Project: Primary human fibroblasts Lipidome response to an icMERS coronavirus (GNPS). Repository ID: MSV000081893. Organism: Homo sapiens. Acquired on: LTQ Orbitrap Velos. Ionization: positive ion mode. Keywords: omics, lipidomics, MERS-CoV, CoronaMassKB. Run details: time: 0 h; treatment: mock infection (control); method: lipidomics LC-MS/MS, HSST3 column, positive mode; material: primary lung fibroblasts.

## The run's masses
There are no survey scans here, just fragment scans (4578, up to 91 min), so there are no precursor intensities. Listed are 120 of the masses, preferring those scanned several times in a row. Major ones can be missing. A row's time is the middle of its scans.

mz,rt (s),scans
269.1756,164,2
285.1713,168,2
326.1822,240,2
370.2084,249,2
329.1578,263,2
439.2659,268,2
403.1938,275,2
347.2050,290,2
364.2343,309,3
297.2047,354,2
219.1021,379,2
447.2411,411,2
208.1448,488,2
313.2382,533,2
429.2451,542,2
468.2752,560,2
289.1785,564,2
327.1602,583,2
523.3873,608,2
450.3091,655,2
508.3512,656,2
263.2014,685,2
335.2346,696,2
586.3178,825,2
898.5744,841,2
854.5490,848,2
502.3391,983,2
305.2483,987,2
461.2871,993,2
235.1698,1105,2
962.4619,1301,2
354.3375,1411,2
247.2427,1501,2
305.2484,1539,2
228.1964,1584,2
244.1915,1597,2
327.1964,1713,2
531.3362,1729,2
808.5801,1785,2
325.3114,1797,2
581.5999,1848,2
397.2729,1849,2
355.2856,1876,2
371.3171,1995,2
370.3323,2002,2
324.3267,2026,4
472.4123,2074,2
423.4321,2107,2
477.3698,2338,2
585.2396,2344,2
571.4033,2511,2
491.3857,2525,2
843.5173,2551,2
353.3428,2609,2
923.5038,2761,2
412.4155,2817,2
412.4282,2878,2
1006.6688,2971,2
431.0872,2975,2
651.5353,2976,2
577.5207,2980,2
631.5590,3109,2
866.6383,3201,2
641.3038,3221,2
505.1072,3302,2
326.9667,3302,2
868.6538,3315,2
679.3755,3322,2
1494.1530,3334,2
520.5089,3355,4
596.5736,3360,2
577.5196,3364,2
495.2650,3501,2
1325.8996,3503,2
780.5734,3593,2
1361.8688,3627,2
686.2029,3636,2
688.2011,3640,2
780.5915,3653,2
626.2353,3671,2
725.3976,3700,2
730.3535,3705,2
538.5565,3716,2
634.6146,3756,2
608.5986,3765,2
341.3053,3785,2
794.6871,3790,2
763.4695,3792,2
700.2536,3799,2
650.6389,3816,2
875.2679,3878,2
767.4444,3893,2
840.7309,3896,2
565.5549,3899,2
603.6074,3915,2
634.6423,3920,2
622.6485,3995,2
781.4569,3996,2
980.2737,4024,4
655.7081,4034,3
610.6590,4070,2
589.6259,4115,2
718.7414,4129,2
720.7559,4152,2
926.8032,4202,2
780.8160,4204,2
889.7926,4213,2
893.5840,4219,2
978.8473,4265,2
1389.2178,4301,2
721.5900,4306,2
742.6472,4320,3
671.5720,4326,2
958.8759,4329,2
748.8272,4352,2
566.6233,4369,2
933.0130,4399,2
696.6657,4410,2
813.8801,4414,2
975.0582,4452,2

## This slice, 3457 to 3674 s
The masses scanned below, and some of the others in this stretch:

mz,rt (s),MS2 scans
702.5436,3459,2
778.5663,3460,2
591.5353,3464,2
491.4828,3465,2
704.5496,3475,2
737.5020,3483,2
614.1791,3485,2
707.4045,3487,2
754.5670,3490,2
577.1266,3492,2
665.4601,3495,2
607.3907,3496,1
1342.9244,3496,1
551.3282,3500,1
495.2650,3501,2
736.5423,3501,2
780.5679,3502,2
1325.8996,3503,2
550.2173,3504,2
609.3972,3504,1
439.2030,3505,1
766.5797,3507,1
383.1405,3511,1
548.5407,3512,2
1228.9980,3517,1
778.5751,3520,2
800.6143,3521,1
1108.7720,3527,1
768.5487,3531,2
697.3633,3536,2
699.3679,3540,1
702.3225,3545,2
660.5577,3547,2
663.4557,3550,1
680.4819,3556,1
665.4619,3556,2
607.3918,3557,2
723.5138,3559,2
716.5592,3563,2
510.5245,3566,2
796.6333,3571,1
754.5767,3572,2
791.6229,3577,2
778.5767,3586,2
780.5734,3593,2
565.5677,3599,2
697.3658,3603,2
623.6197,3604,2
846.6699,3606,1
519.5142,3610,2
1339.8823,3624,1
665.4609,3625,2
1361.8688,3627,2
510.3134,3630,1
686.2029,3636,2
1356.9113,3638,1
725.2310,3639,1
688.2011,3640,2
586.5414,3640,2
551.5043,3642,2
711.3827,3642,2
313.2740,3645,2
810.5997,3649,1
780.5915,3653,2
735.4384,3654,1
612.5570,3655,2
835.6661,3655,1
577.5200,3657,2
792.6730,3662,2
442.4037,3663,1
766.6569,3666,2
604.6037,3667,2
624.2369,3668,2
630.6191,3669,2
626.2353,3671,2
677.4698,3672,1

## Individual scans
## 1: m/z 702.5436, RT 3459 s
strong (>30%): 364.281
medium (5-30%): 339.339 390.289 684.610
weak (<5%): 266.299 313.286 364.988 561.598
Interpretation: Ion formula C39H77NO7P+; adduct and structure open. This scan alone may not settle the call.

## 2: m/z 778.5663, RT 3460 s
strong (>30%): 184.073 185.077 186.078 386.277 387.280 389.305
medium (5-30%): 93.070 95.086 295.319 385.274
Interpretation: By mass alone: 95.086 C7H11+, 93.070 C7H9+.

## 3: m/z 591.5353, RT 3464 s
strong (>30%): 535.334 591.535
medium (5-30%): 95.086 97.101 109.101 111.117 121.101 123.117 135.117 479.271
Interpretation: Best ion formula, uncertain: C38H71O4+.

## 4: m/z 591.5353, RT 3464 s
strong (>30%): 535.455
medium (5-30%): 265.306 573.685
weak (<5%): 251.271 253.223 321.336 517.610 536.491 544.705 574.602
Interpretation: Best ion formula, uncertain: C38H71O4+. This scan alone may not settle the call. Much of the strong signal is not assigned to this ion.

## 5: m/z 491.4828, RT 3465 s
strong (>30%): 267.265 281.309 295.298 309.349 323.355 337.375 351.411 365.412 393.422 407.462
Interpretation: Best ion formula, uncertain: C33H63O2+. This scan alone may not settle the call. Much of the strong signal is not assigned to this ion.

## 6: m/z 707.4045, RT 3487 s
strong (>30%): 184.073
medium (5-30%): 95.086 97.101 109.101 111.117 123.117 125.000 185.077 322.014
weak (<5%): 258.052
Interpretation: By mass alone: 123.117 C9H15+, 111.117 C8H15+, 109.101 C8H13+, 97.101 C7H13+, 95.086 C7H11+.

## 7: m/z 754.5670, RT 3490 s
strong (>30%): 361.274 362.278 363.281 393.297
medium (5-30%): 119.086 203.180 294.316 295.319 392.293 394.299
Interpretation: By mass alone: 119.086 C9H11+.

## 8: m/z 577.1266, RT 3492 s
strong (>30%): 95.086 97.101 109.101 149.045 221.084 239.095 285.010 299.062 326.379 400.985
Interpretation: By mass alone: 109.101 C8H13+, 97.101 C7H13+, 95.086 C7H11+.

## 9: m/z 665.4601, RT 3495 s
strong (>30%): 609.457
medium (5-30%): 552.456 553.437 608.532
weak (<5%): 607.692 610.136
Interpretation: Best ion formula, uncertain: C42H64O4P+. The selected precursor is its M+2 isotope peak.

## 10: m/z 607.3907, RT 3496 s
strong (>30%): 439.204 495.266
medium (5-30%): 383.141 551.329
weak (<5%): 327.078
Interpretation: Ion C38H56O4P+, likely [M+H]+ of C38H55O4P; structure open. Class: Organic phosphoric acids and derivatives.
Possible structures for C38H55O4P [M+H]+ (probability): CC(C)(C)c1ccc(OP(=O)(Oc2ccc(C(C)(C)C)cc2C(C)(C)C)Oc2ccc(C(C)(C)C)cc2C(C)(C)C)cc1 (in silico) 16%; (2-tert-butylphenyl) bis(2,4-ditert-butylphenyl) phosphate, CC(C)(C)c1ccc(OP(=O)(Oc2ccccc2C(C)(C)C)Oc2ccc(C(C)(C)C)cc2C(C)(C)C)c(C(C)(C)C)c1 4%; not listed 80%
Annotated peaks: 551.329 C34H48O4P+ (C4H8 lost); 495.266 C30H40O4P+; 439.204 C26H32O4P+; 383.141 C22H24O4P+

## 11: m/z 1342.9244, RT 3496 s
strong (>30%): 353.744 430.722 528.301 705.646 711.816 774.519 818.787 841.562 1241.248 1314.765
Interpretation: Best ion formula, uncertain: C84H130NO8P2+. Another ion of the same compound would help confirm this. Much of the strong signal is not assigned to this ion.

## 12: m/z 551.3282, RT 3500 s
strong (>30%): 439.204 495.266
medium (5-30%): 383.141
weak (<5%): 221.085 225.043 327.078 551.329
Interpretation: Ion C34H48O4P+, likely [M+H]+ of C34H47O4P; structure open.
Possible structures for C34H47O4P [M+H]+ (probability): bis(2,4-ditert-butylphenyl) phenyl phosphate, CC(C)(C)c1ccc(OP(=O)(Oc2ccccc2)Oc2ccc(C(C)(C)C)cc2C(C)(C)C)c(C(C)(C)C)c1 26%; CC(C)(C)c1ccc(OP(=O)(Oc2ccc(C(C)(C)C)cc2)Oc2ccc(C(C)(C)C)cc2C(C)(C)C)cc1 (in silico) 3%; not listed 71%
Annotated peaks: 551.329 precursor; 495.266 C30H40O4P+ (C4H8 lost); 439.204 C26H32O4P+; 383.141 C22H24O4P+

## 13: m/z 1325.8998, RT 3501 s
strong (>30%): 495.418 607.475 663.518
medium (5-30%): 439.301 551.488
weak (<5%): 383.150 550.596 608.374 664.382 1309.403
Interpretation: Ion formula C84H127O8P2+; adduct and structure open. Another ion of the same compound would help confirm this. Much of the strong signal is not assigned to this ion.

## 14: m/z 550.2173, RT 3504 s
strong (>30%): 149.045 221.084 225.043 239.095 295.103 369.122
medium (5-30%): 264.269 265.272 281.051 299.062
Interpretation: Unassigned.

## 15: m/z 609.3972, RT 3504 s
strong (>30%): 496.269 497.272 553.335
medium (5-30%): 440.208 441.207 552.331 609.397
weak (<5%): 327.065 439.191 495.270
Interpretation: Best ion formula, uncertain: C38H56O4P+. The selected precursor is its M+2 isotope peak.

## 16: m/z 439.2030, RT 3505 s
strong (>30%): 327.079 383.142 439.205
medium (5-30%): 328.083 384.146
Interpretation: Ion C26H32O4P+, likely [M+H]+ of C26H31O4P; structure open.
Annotated peaks: 439.205 precursor; 383.142 C22H24O4P+ (C4H8 lost); 327.079 C18H16O4P+

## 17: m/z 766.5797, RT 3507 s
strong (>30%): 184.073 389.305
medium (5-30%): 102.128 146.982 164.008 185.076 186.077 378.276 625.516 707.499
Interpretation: Ion formula C44H81NO7P+; adduct and structure open. Class: Glycerophospholipids.
Annotated peaks: 707.499 C41H72O7P+ (C3H9N lost); 389.305 C25H41O3+; 378.276 C19H41NO4P+; 184.073 C5H15NO4P+; 102.128 C6H16N+

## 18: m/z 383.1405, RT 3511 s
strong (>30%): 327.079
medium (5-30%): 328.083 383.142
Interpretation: Ion C22H24O4P+, likely [M+H]+ of C22H23O4P; structure open. This scan alone may not settle the call.
Possible structures for C22H23O4P [M+H]+ (probability): (2-tert-butylphenyl) diphenyl phosphate, CC(C)(C)c1ccccc1OP(=O)(Oc1ccccc1)Oc1ccccc1 25%; (4-tert-butylphenyl) diphenyl phosphate, CC(C)(C)c1ccc(OP(=O)(Oc2ccccc2)Oc2ccccc2)cc1 18%; not listed 57%
Annotated peaks: 383.142 precursor; 327.079 C18H16O4P+ (C4H8 lost)

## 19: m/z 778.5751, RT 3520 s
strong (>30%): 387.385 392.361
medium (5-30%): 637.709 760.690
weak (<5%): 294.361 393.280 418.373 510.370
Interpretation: Ion formula C45H81NO7P+; adduct and structure open. This scan alone may not settle the call.

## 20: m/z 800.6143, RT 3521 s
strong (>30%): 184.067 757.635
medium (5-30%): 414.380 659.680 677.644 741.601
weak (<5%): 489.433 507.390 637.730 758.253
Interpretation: Best ion formula, uncertain: C45H87NO8P+. This scan alone may not settle the call. Much of the strong signal is not assigned to this ion.

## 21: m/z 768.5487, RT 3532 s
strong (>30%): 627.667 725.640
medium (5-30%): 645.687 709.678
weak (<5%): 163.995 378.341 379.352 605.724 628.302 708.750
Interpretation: Ion formula C41H80NNaO8P+; adduct and structure open. This scan alone may not settle the call. Much of the strong signal is not assigned to this ion.

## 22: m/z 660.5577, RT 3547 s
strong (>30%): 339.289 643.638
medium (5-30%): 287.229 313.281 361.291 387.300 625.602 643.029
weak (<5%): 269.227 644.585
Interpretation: Best ion formula, uncertain: C41H74NO5+. This scan alone may not settle the call. Much of the strong signal is not assigned to this ion.

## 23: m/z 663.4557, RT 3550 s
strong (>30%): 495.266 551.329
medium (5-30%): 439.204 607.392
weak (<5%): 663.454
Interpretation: [M+H]+ of C42H63O4P; probably Tris(2,4-di-tert-butylphenyl)phosphate, CC(C)(C)c1ccc(OP(=O)(Oc2ccc(C(C)(C)C)cc2C(C)(C)C)Oc2ccc(C(C)(C)C)cc2C(C)(C)C)c(C(C)(C)C)c1 or a near isomer. Class: Organic phosphoric acids and derivatives.
Possible structures for C42H63O4P [M+H]+ (probability): Tris(2,4-di-tert-butylphenyl)phosphate, CC(C)(C)c1ccc(OP(=O)(Oc2ccc(C(C)(C)C)cc2C(C)(C)C)Oc2ccc(C(C)(C)C)cc2C(C)(C)C)c(C(C)(C)C)c1 40%; tris(3,5-ditert-butylphenyl) phosphate, CC(C)(C)c1cc(OP(=O)(Oc2cc(C(C)(C)C)cc(C(C)(C)C)c2)Oc2cc(C(C)(C)C)cc(C(C)(C)C)c2)cc(C(C)(C)C)c1 4%; not listed 56%
Annotated peaks: 663.454 precursor; 607.392 C38H56O4P+ (C4H8 lost); 551.329 C34H48O4P+; 495.266 C30H40O4P+; 439.204 C26H32O4P+

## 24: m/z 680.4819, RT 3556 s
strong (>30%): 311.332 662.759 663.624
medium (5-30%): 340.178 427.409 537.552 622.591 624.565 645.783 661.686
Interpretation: Best ion formula, uncertain: C42H67NO4P+. Another ion of the same compound would help confirm this.

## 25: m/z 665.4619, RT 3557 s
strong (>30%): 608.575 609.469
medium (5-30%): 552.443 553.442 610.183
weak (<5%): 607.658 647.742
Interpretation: Best ion formula, uncertain: C42H64O4P+. The selected precursor is its M+2 isotope peak.

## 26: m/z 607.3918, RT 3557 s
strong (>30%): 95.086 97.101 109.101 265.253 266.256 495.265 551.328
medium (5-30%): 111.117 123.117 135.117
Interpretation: Ion C38H56O4P+, likely [M+H]+ of C38H55O4P; structure open.
Possible structures for C38H55O4P [M+H]+ (probability): CC(C)(C)c1ccc(OP(=O)(Oc2ccc(C(C)(C)C)cc2C(C)(C)C)Oc2ccc(C(C)(C)C)cc2C(C)(C)C)cc1 (in silico) 15%; (2-tert-butylphenyl) bis(2,4-ditert-butylphenyl) phosphate, CC(C)(C)c1ccc(OP(=O)(Oc2ccccc2C(C)(C)C)Oc2ccc(C(C)(C)C)cc2C(C)(C)C)c(C(C)(C)C)c1 6%; not listed 79%
Annotated peaks: 551.328 C34H48O4P+ (C4H8 lost); 495.265 C30H40O4P+; 265.253 C18H33O+; 135.117 C10H15+; 123.117 C9H15+; 111.117 C8H15+; 109.101 C8H13+; 97.101 C7H13+; 95.086 C7H11+

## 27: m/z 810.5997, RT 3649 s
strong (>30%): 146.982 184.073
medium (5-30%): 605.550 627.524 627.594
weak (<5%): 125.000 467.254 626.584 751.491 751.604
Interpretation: Ion C46H85NO8P+, likely [M+H]+ of C46H84NO8P; structure open. Class: Glycerophospholipids.
Annotated peaks: 627.594 C39H79O5+; 605.550 C39H73O4+; 184.073 C5H15NO4P+

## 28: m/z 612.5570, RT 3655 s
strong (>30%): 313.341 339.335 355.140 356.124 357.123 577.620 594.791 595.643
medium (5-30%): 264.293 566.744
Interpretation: Ion formula C37H74NO5+; adduct and structure open. This scan alone may not settle the call. Much of the strong signal is not assigned to this ion.

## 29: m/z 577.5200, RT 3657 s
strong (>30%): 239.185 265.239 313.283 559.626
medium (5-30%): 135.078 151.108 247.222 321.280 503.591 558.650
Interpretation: Ion formula C37H69O4+; adduct and structure open. This scan alone may not settle the call.

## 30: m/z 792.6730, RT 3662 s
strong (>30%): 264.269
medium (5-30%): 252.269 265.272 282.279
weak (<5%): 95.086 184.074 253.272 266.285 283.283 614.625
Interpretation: Ion C48H90NO7+, likely [M+H-H2O]+ of C48H91NO8; structure open.
Annotated peaks: 282.279 C18H36NO+; 264.269 C18H34N+; 252.269 C17H34N+

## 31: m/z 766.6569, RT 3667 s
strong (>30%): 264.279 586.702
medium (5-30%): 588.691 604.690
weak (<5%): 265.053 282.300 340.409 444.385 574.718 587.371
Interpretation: Ion formula C46H88NO7+; adduct and structure open. This scan alone may not settle the call. Much of the strong signal is not assigned to this ion.

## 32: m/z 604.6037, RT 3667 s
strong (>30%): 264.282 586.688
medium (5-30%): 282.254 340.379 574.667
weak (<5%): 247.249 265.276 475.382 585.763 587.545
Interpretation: Ion formula C40H78NO2+; adduct and structure open. This scan alone may not settle the call. Much of the strong signal is not assigned to this ion.

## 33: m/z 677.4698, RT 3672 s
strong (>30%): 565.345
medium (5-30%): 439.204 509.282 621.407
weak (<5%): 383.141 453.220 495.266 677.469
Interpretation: Best ion formula, uncertain: C43H66O4P+.
Annotated peaks: 677.469 precursor; 621.407 C39H58O4P+ (C4H8 lost); 565.345 C35H50O4P+; 509.282 C31H42O4P+; 439.204 C26H32O4P+; 383.141 C22H24O4P+

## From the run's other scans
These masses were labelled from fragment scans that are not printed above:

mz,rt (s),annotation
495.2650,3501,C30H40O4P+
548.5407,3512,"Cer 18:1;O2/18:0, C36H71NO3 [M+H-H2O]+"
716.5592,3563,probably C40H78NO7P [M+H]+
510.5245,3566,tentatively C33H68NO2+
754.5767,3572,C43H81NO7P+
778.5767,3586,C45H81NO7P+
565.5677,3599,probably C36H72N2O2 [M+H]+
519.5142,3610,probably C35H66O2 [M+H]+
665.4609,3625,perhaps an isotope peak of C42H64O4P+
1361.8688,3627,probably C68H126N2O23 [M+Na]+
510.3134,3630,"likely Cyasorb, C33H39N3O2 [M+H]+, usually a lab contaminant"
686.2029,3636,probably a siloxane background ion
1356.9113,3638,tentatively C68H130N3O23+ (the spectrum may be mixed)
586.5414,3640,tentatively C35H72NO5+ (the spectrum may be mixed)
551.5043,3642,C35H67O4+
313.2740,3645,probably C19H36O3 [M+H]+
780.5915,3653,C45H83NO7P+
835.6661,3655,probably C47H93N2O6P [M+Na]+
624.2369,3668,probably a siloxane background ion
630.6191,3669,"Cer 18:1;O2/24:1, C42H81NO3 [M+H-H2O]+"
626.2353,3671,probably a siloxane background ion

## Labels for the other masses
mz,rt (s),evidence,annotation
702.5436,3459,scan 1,probably C39H77NO7P+
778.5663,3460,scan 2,unlabelled
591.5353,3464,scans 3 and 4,tentatively C38H71O4+
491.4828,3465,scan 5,tentatively C33H63O2+ (the spectrum may be mixed)
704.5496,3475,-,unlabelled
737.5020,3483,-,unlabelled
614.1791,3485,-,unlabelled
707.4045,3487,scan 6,unlabelled
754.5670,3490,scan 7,unlabelled
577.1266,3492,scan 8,unlabelled
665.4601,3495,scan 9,perhaps an isotope peak of C42H64O4P+
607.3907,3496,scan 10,probably C38H55O4P [M+H]+
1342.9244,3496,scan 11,tentatively C84H130NO8P2+ (the spectrum may be mixed)
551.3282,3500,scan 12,probably C34H47O4P [M+H]+
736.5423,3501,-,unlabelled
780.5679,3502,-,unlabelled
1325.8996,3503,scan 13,probably C84H127O8P2+ (the spectrum may be mixed)
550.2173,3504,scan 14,unlabelled
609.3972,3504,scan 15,perhaps an isotope peak of C38H56O4P+
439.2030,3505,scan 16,probably C26H31O4P [M+H]+
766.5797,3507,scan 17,C44H81NO7P+
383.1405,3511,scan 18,probably C22H23O4P [M+H]+
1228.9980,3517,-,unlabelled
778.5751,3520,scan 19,probably C45H81NO7P+
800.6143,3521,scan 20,tentatively C45H87NO8P+ (the spectrum may be mixed)
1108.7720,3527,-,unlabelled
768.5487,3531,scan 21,probably C41H80NNaO8P+ (the spectrum may be mixed)
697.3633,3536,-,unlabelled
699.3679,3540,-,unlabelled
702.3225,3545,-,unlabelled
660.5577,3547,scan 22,tentatively C41H74NO5+ (the spectrum may be mixed)
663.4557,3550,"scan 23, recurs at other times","likely Tris(2,4-di-tert-butylphenyl)phosphate or an isomer, C42H63O4P [M+H]+, usually a lab contaminant (perhaps background, or a peak's tail)"
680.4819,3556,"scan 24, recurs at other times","tentatively C42H67NO4P+ (perhaps background, or a peak's tail)"
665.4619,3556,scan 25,perhaps an isotope peak of C42H64O4P+
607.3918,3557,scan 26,probably C38H55O4P [M+H]+
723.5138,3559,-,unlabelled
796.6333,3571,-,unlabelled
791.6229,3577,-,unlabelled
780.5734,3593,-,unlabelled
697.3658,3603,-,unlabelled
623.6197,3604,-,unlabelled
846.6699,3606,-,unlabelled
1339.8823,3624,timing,probably [M+H]+ of the molecule that gives 1361.8688 (C68H126N2O23)
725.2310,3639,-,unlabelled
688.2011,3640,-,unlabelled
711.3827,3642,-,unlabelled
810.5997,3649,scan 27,probably C46H84NO8P [M+H]+
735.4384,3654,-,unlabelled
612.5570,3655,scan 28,probably C37H74NO5+ (the spectrum may be mixed)
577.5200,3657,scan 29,probably C37H69O4+
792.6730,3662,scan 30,probably C48H91NO8 [M+H-H2O]+
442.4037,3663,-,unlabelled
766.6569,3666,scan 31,probably C46H88NO7+ (the spectrum may be mixed)
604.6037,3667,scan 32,probably C40H78NO2+ (the spectrum may be mixed)
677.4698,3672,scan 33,tentatively C43H66O4P+

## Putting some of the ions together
- At 3627 s, 2 masses probably come from one molecule, C68H126N2O23: 1361.8688 [M+Na]+ and 1339.8823 [M+H]+.